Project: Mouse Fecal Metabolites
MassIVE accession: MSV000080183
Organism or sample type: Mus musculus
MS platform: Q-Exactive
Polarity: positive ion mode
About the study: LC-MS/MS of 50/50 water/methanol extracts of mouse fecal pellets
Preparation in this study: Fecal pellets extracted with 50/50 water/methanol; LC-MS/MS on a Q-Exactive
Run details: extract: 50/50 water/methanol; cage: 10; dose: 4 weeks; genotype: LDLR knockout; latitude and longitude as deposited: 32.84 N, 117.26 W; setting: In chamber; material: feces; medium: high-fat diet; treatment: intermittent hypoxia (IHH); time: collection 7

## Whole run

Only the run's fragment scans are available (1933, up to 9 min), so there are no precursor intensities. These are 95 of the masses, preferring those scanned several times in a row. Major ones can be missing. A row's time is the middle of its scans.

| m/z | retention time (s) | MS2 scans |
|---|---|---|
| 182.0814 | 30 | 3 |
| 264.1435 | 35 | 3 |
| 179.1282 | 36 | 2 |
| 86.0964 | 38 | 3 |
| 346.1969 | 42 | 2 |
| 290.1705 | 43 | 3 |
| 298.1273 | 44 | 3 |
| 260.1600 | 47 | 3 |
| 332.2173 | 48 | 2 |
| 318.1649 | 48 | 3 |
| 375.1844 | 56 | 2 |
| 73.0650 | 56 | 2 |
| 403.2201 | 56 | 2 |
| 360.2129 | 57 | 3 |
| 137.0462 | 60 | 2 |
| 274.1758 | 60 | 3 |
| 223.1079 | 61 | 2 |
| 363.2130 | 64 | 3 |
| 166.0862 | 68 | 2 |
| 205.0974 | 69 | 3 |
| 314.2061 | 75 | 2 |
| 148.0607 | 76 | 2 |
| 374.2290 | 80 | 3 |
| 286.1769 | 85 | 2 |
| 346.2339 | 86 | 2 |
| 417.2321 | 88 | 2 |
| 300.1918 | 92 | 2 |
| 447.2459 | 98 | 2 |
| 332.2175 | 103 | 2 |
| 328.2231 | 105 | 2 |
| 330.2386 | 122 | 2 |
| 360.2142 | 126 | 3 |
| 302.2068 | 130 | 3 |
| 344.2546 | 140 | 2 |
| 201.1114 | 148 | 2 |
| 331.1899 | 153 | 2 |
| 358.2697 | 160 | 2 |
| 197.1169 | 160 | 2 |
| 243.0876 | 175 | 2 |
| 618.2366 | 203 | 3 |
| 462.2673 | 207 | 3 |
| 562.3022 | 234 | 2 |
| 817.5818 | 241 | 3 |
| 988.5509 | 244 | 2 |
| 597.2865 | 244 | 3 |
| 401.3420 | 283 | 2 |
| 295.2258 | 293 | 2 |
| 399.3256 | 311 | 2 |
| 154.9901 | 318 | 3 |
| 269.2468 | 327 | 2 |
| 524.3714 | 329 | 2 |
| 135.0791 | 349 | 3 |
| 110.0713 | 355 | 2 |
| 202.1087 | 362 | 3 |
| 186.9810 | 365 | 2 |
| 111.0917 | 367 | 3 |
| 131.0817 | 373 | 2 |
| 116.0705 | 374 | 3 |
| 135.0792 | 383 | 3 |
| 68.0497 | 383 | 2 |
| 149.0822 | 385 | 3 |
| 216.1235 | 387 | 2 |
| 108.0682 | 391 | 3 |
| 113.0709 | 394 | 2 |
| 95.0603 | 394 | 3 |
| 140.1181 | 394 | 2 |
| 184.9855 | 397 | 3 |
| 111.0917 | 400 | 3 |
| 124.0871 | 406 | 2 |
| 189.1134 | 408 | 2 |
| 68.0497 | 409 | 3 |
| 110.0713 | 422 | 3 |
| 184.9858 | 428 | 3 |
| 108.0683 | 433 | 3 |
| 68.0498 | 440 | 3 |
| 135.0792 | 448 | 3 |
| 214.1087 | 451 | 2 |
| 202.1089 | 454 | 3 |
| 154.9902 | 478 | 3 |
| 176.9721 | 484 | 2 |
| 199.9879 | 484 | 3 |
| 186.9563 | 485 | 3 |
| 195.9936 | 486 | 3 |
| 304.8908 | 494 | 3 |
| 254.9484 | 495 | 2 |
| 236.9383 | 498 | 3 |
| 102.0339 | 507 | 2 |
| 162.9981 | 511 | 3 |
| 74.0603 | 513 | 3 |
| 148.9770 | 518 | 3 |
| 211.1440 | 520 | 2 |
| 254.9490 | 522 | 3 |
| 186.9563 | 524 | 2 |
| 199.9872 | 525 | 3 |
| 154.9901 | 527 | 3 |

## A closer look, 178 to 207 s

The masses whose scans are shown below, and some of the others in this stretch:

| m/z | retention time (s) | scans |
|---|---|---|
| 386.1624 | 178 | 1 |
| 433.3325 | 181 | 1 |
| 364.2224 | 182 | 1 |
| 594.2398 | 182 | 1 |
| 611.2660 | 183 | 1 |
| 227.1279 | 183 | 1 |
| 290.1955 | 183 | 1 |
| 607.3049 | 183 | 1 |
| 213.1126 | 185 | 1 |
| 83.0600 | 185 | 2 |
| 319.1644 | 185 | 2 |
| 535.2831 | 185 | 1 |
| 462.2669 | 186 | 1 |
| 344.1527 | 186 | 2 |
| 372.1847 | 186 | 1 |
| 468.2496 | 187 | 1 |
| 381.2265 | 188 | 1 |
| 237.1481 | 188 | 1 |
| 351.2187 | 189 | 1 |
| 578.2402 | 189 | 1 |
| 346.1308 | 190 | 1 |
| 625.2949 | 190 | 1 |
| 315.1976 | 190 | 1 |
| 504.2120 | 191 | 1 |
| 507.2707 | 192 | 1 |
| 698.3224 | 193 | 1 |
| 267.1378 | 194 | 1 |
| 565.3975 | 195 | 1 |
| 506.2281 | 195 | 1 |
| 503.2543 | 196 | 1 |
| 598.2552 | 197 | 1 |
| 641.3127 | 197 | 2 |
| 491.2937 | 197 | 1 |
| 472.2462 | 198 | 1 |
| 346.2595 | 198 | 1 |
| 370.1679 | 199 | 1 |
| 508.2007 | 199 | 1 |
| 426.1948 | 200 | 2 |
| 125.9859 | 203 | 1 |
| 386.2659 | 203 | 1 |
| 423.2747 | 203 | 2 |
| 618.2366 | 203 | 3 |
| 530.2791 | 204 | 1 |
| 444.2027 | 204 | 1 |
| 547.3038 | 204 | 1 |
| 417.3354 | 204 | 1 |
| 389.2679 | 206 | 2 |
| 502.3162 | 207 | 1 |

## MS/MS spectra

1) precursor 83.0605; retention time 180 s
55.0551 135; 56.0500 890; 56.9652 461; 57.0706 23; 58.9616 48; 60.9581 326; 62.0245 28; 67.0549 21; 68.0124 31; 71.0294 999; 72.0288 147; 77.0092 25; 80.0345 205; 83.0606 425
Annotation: The ion is C4H7N2+. This scan alone may not settle the call. Much of the strong signal is not assigned to this ion.

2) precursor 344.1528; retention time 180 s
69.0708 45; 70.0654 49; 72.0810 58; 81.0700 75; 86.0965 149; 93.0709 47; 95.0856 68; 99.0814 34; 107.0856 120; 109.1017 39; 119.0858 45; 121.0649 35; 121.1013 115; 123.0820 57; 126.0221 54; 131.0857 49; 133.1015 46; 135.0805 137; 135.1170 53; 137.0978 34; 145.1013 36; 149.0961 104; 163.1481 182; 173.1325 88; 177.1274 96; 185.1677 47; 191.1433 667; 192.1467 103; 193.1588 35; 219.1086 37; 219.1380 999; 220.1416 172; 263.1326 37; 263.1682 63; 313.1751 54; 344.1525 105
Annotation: Likely formula C16H25NO5S ([M+H]+, ion C16H26NO5S+). Estimated probability 0.86.
Assigned peaks: 69.0708 C5H9+; 70.0654 C4H8N+; 72.0810 C4H10N+; 81.0700 C6H9+; 86.0965 C5H12N+; 93.0709 C7H9+; 95.0856 C7H11+; 107.0856 C8H11+; 119.0858 C9H11+; 121.1013 C9H13+; 126.0221 C2H8NO3S+; 131.0857 C10H11+; 133.1015 C10H13+; 135.0805 C9H11O+; 135.1170 C10H15+; 149.0961 C10H13O+; 163.1481 C12H19+; 173.1325 C13H17+; 177.1274 C12H17O+; 191.1433 C13H19O+; 219.1380 C14H19O2+; 344.1525 precursor

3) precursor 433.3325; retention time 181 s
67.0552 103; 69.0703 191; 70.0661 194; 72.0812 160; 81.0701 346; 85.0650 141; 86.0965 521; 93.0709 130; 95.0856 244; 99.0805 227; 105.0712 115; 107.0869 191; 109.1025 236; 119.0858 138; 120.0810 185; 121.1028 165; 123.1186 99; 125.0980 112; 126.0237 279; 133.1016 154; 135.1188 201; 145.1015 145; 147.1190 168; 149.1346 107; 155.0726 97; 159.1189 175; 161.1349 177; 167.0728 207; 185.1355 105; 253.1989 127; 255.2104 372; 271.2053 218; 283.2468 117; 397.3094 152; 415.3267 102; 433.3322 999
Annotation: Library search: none. No confident formula. Losses from the precursor: 2 H2O to 397.3094. Fragments with one fitting formula: 145.1015 C11H13+, 133.1016 C10H13+, 120.0810 C8H10N+, 119.0858 C9H11+, 109.1025 C8H13+, 107.0869 C8H11+, 95.0856 C7H11+, 93.0709 C7H9+, 86.0965 C5H12N+, 81.0701 C6H9+, 72.0812 C4H10N+, 70.0661 C4H8N+, 69.0703 C5H9+, 67.0552 C5H7+. Possible markers: 120.0810 (phenylalanine immonium), 86.0965 (leucine or isoleucine immonium), 70.0661 (proline immonium).

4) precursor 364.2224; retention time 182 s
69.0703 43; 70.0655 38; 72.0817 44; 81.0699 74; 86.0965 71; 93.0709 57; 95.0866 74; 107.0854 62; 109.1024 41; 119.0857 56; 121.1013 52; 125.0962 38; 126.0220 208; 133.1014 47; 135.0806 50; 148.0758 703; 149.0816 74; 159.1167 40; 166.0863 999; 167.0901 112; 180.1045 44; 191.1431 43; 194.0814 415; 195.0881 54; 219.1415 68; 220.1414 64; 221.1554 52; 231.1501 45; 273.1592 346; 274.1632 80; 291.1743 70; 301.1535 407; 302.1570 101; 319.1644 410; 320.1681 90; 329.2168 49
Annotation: Ion formula probably C19H30N3O4+. This scan alone may not settle the call. Estimated probability 0.81.
Assigned peaks: 69.0703 C5H9+; 72.0817 C4H10N+; 81.0699 C6H9+; 86.0965 C5H12N+; 93.0709 C7H9+; 95.0866 C7H11+; 107.0854 C8H11+; 109.1024 C8H13+; 119.0857 C9H11+; 121.1013 C9H13+; 133.1014 C10H13+; 135.0806 C9H11O+; 148.0758 C9H10NO+; 166.0863 C9H12NO2+; 191.1431 C13H19O+; 194.0814 C10H12NO3+; 221.1554 C14H21O2+; 231.1501 C14H19N2O+; 273.1592 C16H21N2O2+ (C3H9NO2 lost); 301.1535 C17H21N2O3+; 319.1644 C17H23N2O4+ (C2H7N lost)

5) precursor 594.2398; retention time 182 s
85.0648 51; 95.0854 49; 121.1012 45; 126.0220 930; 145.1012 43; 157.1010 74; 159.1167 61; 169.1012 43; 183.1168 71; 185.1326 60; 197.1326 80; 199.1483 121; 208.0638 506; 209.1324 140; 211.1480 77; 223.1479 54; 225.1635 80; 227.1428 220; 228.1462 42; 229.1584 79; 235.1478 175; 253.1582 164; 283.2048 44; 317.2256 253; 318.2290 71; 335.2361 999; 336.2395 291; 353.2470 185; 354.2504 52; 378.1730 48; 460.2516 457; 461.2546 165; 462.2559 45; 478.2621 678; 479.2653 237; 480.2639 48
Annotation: Likely formula C26H43NO10S2 ([M+H]+, ion C26H44NO10S2+). Estimated probability 0.75. Class: Steroids and steroid derivatives.
Assigned peaks: 85.0648 C5H9O+; 95.0854 C7H11+; 121.1012 C9H13+; 126.0220 C2H8NO3S+; 145.1012 C11H13+; 157.1010 C12H13+; 159.1167 C12H15+; 169.1012 C13H13+; 183.1168 C14H15+; 185.1326 C14H17+; 197.1326 C15H17+; 199.1483 C15H19+; 208.0638 C7H14NO4S+; 209.1324 C16H17+; 211.1480 C16H19+; 223.1479 C17H19+; 225.1635 C17H21+; 227.1428 C16H19O+; 229.1584 C16H21O+; 235.1478 C18H19+; 253.1582 C18H21O+; 283.2048 C20H27O+; 317.2256 C24H29+; 335.2361 C24H31O+; 353.2470 C24H33O2+

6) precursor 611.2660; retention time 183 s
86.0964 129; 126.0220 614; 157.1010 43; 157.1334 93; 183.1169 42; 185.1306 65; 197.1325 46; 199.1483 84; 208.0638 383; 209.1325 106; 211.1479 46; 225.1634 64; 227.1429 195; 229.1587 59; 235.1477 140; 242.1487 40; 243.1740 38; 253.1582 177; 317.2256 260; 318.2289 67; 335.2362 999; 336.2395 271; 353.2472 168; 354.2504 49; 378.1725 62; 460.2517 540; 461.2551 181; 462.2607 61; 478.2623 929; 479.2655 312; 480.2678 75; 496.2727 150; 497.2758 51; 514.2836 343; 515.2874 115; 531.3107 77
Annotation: Elutes with scan 5, and together they fit one molecule, C26H43NO10S2, as [M+H]+ there and [M+NH4]+ here. The ion is then C26H47N2O10S2+.
Assigned peaks: 86.0964 C5H12N+; 126.0220 C2H8NO3S+; 157.1010 C12H13+; 157.1334 C8H17N2O+; 183.1169 C14H15+; 197.1325 C15H17+; 199.1483 C15H19+; 208.0638 C7H14NO4S+; 211.1479 C16H19+; 225.1634 C17H21+; 227.1429 C16H19O+; 229.1587 C16H21O+; 378.1725 C16H28NO9+; 496.2727 C23H46NO6S2+; 514.2836 C26H44NO7S+ (H3NO3S lost); 531.3107 C26H47N2O7S+ (SO3 lost)

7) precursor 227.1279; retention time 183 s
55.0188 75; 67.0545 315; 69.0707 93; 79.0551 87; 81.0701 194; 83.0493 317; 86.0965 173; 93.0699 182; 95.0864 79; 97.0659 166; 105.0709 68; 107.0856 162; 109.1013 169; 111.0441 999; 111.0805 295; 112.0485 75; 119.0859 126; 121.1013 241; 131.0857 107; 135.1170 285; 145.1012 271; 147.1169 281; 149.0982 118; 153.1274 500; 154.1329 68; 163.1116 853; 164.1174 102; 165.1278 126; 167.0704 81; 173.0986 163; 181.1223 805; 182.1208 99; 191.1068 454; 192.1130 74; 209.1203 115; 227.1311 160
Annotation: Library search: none. No confident formula. Losses from the precursor: 2 H2O to 191.1068, CH2O2 to 181.1223, CH2O2 + H2O to 163.1116, C2H2O3 to 153.1274. Fragments with one fitting formula: 147.1169 C11H15+, 135.1170 C10H15+, 121.1013 C9H13+, 119.0859 C9H11+, 109.1013 C8H13+, 107.0856 C8H11+, 105.0709 C8H9+, 97.0659 C6H9O+, 95.0864 C7H11+, 93.0699 C7H9+, 86.0965 C5H12N+, 81.0701 C6H9+, 79.0551 C6H7+, 69.0707 C5H9+, 67.0545 C5H7+, 55.0188 C3H3O+. Possible markers: 86.0965 (leucine or isoleucine immonium).

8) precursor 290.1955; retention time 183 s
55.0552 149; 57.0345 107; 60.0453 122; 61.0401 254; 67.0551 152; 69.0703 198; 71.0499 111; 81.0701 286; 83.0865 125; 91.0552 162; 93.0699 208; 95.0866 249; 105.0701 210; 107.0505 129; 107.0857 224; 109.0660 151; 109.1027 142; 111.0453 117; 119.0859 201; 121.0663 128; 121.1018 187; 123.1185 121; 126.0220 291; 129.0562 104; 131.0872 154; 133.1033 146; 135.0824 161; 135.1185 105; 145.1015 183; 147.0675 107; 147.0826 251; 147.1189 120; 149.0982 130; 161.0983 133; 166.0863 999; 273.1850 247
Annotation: Ion formula probably C14H28NO5+. This scan alone may not settle the call. Much of the strong signal is not assigned to this ion.

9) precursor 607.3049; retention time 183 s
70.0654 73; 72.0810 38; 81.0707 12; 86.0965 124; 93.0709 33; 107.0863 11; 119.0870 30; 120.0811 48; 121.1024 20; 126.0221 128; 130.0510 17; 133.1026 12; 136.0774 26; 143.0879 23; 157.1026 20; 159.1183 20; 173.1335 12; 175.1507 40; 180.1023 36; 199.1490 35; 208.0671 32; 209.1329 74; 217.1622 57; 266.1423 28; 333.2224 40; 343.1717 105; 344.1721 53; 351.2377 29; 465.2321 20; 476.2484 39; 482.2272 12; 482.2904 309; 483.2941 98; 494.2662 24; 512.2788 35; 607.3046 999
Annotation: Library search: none. No confident formula. Fragments with one fitting formula: 121.1024 C9H13+, 120.0811 C8H10N+, 93.0709 C7H9+, 86.0965 C5H12N+, 72.0810 C4H10N+, 70.0654 C4H8N+. Possible markers: 120.0811 (phenylalanine immonium), 86.0965 (leucine or isoleucine immonium), 70.0654 (proline immonium).

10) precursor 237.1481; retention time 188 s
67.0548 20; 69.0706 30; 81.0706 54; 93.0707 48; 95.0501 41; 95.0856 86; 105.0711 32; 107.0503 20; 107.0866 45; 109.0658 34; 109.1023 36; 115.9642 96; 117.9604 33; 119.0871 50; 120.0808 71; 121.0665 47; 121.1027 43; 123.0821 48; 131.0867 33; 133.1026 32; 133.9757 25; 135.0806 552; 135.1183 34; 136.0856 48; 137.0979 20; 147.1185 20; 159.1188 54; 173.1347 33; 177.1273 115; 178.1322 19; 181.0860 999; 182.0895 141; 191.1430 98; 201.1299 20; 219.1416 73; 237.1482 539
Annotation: The ion is C14H21O3+. Estimated probability 1.00.
Assigned peaks: 81.0706 C6H9+; 93.0707 C7H9+; 95.0501 C6H7O+; 95.0856 C7H11+; 107.0866 C8H11+; 135.0806 C9H11O+; 177.1273 C12H17O+ (C2H4O2 lost); 181.0860 C10H13O3+ (C4H8 lost); 191.1430 C13H19O+ (CH2O2 lost); 237.1482 precursor

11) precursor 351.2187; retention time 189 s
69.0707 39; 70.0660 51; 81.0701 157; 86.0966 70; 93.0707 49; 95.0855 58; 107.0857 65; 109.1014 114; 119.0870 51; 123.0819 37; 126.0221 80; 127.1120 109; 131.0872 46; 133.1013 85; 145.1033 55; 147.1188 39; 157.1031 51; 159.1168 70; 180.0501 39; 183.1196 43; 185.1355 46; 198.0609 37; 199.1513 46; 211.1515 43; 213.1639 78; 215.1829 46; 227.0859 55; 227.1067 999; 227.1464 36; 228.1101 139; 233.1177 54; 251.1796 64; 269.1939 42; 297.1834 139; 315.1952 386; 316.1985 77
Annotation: Likely formula C20H30O5 ([M+H]+, ion C20H31O5+). Much of the strong signal is not assigned to this ion.

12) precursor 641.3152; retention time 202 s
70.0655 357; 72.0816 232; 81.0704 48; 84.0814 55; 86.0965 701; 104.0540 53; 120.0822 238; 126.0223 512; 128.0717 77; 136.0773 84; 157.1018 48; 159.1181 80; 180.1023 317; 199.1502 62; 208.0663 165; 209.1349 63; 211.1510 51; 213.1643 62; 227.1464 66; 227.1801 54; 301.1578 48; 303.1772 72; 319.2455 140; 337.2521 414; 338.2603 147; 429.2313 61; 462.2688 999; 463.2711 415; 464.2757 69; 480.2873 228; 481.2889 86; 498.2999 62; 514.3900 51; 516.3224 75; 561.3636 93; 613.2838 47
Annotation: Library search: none. No confident formula. Fragments with one fitting formula: 128.0717 C6H10NO2+, 86.0965 C5H12N+, 84.0814 C5H10N+, 72.0816 C4H10N+, 70.0655 C4H8N+. Possible markers: 86.0965 (leucine or isoleucine immonium), 70.0655 (proline immonium).

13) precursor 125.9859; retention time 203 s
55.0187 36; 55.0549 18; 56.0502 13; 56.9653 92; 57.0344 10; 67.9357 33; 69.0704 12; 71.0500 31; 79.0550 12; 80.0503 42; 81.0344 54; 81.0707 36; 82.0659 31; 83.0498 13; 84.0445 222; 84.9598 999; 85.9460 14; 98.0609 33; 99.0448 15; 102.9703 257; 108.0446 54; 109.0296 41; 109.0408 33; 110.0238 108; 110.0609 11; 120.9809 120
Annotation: Probably not a sample metabolite as such: calcium adduct ion, CaC3H4NO2+. Estimated probability 0.65.

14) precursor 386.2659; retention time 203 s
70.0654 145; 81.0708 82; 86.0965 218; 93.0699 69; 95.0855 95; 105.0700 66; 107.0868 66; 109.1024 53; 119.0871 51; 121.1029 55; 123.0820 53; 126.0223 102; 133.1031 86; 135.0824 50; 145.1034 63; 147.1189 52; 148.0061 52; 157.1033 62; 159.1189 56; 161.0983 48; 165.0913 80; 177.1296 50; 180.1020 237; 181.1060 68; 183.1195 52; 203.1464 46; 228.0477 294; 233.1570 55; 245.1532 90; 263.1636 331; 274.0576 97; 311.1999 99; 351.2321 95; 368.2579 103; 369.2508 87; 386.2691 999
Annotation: Ion formula probably C24H36NO3+. This scan alone may not settle the call. Estimated probability 0.67.
Assigned peaks: 70.0654 C4H8N+; 81.0708 C6H9+; 86.0965 C5H12N+; 93.0699 C7H9+; 95.0855 C7H11+; 105.0700 C8H9+; 107.0868 C8H11+; 109.1024 C8H13+; 165.0913 C10H13O2+; 180.1020 C10H14NO2+; 245.1532 C16H21O2+; 263.1636 C16H23O3+; 311.1999 C21H27O2+ (C3H9NO lost); 351.2321 C24H31O2+ (H2O + NH3 lost); 368.2579 C24H34NO2+ (H2O lost); 386.2691 precursor

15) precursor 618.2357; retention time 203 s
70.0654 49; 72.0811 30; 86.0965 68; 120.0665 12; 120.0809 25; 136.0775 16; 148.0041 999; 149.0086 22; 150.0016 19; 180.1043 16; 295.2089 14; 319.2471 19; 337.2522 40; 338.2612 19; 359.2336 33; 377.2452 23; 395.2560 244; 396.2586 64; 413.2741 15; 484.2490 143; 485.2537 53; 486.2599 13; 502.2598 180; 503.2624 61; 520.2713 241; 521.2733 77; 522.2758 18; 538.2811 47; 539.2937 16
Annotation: [M+Na]+ of C26H45NO10S2; a weak lead is 3-Sulfocholyltaurine, CC(CCC(=O)NCCS(=O)(=O)O)C1CCC2C3C(O)CC4CC(OS(=O)(=O)O)CCC4(C)C3CC(O)C12C or something close to it. Estimated probability 0.52. Class: Steroids and steroid derivatives.
Assigned peaks: 70.0654 C4H8N+; 86.0965 C5H12N+; 520.2713 C26H43NNaO6S+ (H2O4S lost); 538.2811 C26H45NNaO7S+ (SO3 lost)
Possible structures for C26H45NO10S2 [M+Na]+ (probability): 14% 3-Sulfocholyltaurine, CC(CCC(=O)NCCS(=O)(=O)O)C1CCC2C3C(O)CC4CC(OS(=O)(=O)O)CCC4(C)C3CC(O)C12C; 9% CC(CCC(=O)NCCS(=O)(=O)O)C1CCC2C3C(OS(=O)(=O)O)CC4CC(O)CCC4(C)C3CC(O)C12C; 7% CC(CCC(=O)NCCS(=O)(=O)O)C1CCC2C3C(OS(=O)(=O)O)C(O)C4CC(O)CCC4(C)C3CCC12C; 70% none of these

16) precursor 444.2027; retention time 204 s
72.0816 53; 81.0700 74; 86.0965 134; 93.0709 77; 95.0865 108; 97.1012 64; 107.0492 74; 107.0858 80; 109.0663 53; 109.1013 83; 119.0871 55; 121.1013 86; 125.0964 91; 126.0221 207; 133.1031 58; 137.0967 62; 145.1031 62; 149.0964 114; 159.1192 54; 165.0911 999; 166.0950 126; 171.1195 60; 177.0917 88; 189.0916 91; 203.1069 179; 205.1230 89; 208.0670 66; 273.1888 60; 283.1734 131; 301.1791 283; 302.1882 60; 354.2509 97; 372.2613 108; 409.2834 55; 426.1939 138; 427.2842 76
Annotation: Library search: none. Candidate ion formulas, none certain: C21H34NO7S+, score 0.18. Losses from the precursor: H2O to 426.1939. Fragments with one fitting formula: 121.1013 C9H13+, 109.1013 C8H13+, 109.0663 C7H9O+, 107.0858 C8H11+, 97.1012 C7H13+, 95.0865 C7H11+, 93.0709 C7H9+, 86.0965 C5H12N+, 81.0700 C6H9+, 72.0816 C4H10N+.

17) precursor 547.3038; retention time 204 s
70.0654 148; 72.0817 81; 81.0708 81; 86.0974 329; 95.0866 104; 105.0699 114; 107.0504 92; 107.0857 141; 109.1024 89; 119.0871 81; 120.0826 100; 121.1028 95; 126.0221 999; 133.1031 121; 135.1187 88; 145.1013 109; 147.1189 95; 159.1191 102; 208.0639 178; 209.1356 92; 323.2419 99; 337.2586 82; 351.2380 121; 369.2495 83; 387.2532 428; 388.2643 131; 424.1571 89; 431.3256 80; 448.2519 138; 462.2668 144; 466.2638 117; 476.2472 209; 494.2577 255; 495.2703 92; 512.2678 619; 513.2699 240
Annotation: Ion formula probably C26H47N2O8S+. Another ion of the same compound would help confirm this. Estimated probability 0.83.
Assigned peaks: 70.0654 C4H8N+; 72.0817 C4H10N+; 81.0708 C6H9+; 86.0974 C5H12N+; 95.0866 C7H11+; 105.0699 C8H9+; 107.0504 C7H7O+; 107.0857 C8H11+; 109.1024 C8H13+; 126.0221 C2H8NO3S+; 133.1031 C7H17S+; 145.1013 C11H13+; 147.1189 C8H19S+; 159.1191 C9H19S+; 208.0639 C7H14NO4S+; 209.1356 C13H21S+; 369.2495 C17H37O8+; 448.2519 C25H38NO4S+; 466.2638 C25H40NO5S+; 476.2472 C26H38NO5S+; 494.2577 C26H40NO6S+ (2 H2O + NH3 lost); 495.2703 C22H43N2O8S+ (C4H4 lost); 512.2678 C26H42NO7S+ (H2O + NH3 lost)

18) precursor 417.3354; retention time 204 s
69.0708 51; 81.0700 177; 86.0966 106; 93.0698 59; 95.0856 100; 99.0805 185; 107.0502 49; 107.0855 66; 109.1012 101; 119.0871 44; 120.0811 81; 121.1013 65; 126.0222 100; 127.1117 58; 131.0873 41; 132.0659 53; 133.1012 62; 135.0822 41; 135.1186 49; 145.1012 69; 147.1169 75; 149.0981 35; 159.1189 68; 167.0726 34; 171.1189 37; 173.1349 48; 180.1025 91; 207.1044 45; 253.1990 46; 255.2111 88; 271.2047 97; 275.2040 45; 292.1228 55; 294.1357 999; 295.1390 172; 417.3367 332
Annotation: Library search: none. No confident formula. Fragments with one fitting formula: 147.1169 C11H15+, 145.1012 C11H13+, 133.1012 C10H13+, 132.0659 C5H10NO3+, 121.1013 C9H13+, 120.0811 C8H10N+, 109.1012 C8H13+, 107.0855 C8H11+, 95.0856 C7H11+, 93.0698 C7H9+, 86.0966 C5H12N+, 81.0700 C6H9+, 69.0708 C5H9+.

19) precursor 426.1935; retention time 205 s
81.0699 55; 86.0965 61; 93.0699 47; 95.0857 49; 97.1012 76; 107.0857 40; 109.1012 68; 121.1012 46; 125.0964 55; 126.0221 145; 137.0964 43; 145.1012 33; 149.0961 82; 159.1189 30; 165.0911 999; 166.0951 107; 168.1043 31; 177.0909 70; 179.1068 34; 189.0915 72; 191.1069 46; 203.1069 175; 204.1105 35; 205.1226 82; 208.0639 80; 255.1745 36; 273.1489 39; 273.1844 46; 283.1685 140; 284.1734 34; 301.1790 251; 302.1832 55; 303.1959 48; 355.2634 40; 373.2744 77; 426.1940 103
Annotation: Likely formula C21H31NO6S ([M+H]+, ion C21H32NO6S+). Estimated probability 0.82.
Assigned peaks: 81.0699 C6H9+; 86.0965 C5H12N+; 93.0699 C7H9+; 95.0857 C7H11+; 97.1012 C7H13+; 107.0857 C8H11+; 109.1012 C8H13+; 121.1012 C9H13+; 125.0964 C8H13O+; 126.0221 C2H8NO3S+; 137.0964 C9H13O+; 149.0961 C10H13O+; 165.0911 C10H13O2+; 177.0909 C11H13O2+; 189.0915 C12H13O2+; 191.1069 C12H15O2+; 203.1069 C13H15O2+; 205.1226 C13H17O2+; 208.0639 C7H14NO4S+; 273.1844 C18H25O2+; 283.1685 C19H23O2+; 301.1790 C19H25O3+; 303.1959 C19H27O3+; 426.1940 precursor

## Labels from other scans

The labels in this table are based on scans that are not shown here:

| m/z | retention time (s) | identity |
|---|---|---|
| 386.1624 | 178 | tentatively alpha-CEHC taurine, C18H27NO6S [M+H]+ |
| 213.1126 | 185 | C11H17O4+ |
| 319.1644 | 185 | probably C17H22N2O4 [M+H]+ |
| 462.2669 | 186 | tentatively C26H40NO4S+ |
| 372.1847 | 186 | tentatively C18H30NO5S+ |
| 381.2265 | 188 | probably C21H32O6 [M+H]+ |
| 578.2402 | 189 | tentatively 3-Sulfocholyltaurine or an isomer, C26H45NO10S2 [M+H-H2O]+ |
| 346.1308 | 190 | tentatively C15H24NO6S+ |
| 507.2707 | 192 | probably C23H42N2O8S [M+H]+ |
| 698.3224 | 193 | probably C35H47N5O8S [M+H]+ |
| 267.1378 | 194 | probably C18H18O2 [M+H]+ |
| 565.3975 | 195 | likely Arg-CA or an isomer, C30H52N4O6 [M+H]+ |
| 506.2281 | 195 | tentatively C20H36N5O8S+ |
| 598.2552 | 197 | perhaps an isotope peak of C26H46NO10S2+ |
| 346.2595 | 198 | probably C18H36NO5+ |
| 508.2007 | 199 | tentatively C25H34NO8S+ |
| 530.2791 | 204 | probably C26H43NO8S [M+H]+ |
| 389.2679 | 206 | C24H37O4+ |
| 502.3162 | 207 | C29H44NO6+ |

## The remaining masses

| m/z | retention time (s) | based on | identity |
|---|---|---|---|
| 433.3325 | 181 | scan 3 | not assigned |
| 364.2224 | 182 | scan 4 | tentatively C19H30N3O4+ |
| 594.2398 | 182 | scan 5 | probably C26H43NO10S2 [M+H]+ |
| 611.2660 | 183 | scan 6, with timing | probably [M+NH4]+ of the molecule that gives 594.2398 (C26H43NO10S2) |
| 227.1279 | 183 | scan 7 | not assigned |
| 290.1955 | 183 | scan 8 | tentatively C14H28NO5+ (the spectrum may be mixed) |
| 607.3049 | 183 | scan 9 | not assigned |
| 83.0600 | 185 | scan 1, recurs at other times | probably C4H7N2+ (the spectrum may be mixed) (perhaps background, or a peak's tail) |
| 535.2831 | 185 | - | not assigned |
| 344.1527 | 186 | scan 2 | probably C16H25NO5S [M+H]+ |
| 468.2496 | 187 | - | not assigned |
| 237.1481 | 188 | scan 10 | C14H21O3+ |
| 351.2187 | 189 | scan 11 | probably C20H30O5 [M+H]+ (the spectrum may be mixed) |
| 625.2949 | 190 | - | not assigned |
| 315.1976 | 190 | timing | probably [M+H-2H2O]+ of the molecule that gives 351.2187 (C20H30O5) |
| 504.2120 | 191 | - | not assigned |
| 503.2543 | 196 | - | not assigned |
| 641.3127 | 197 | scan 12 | not assigned |
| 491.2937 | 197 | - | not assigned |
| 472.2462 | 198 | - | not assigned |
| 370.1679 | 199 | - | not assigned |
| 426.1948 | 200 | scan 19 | probably C21H31NO6S [M+H]+ |
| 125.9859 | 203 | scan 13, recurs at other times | probably a calcium adduct ion (perhaps background, or a peak's tail) |
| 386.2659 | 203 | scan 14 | tentatively C24H36NO3+ |
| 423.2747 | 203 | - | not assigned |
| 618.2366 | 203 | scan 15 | tentatively 3-Sulfocholyltaurine or an isomer, C26H45NO10S2 [M+Na]+ |
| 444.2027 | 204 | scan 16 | not assigned |
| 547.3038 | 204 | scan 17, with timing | probably [M+NH4]+ of the molecule that gives 530.2791 (C26H43NO8S) |
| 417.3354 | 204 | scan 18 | not assigned |

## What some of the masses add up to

- At 182 s, 2 masses probably come from one molecule, C26H43NO10S2: 594.2398 [M+H]+ and 611.2660 [M+NH4]+.
- At 189 s, 2 masses probably come from one molecule, C20H30O5: 351.2187 [M+H]+ and 315.1976 [M+H-2H2O]+.
- At 204 s, 2 masses probably come from one molecule, C26H43NO8S: 530.2791 [M+H]+ and 547.3038 [M+NH4]+.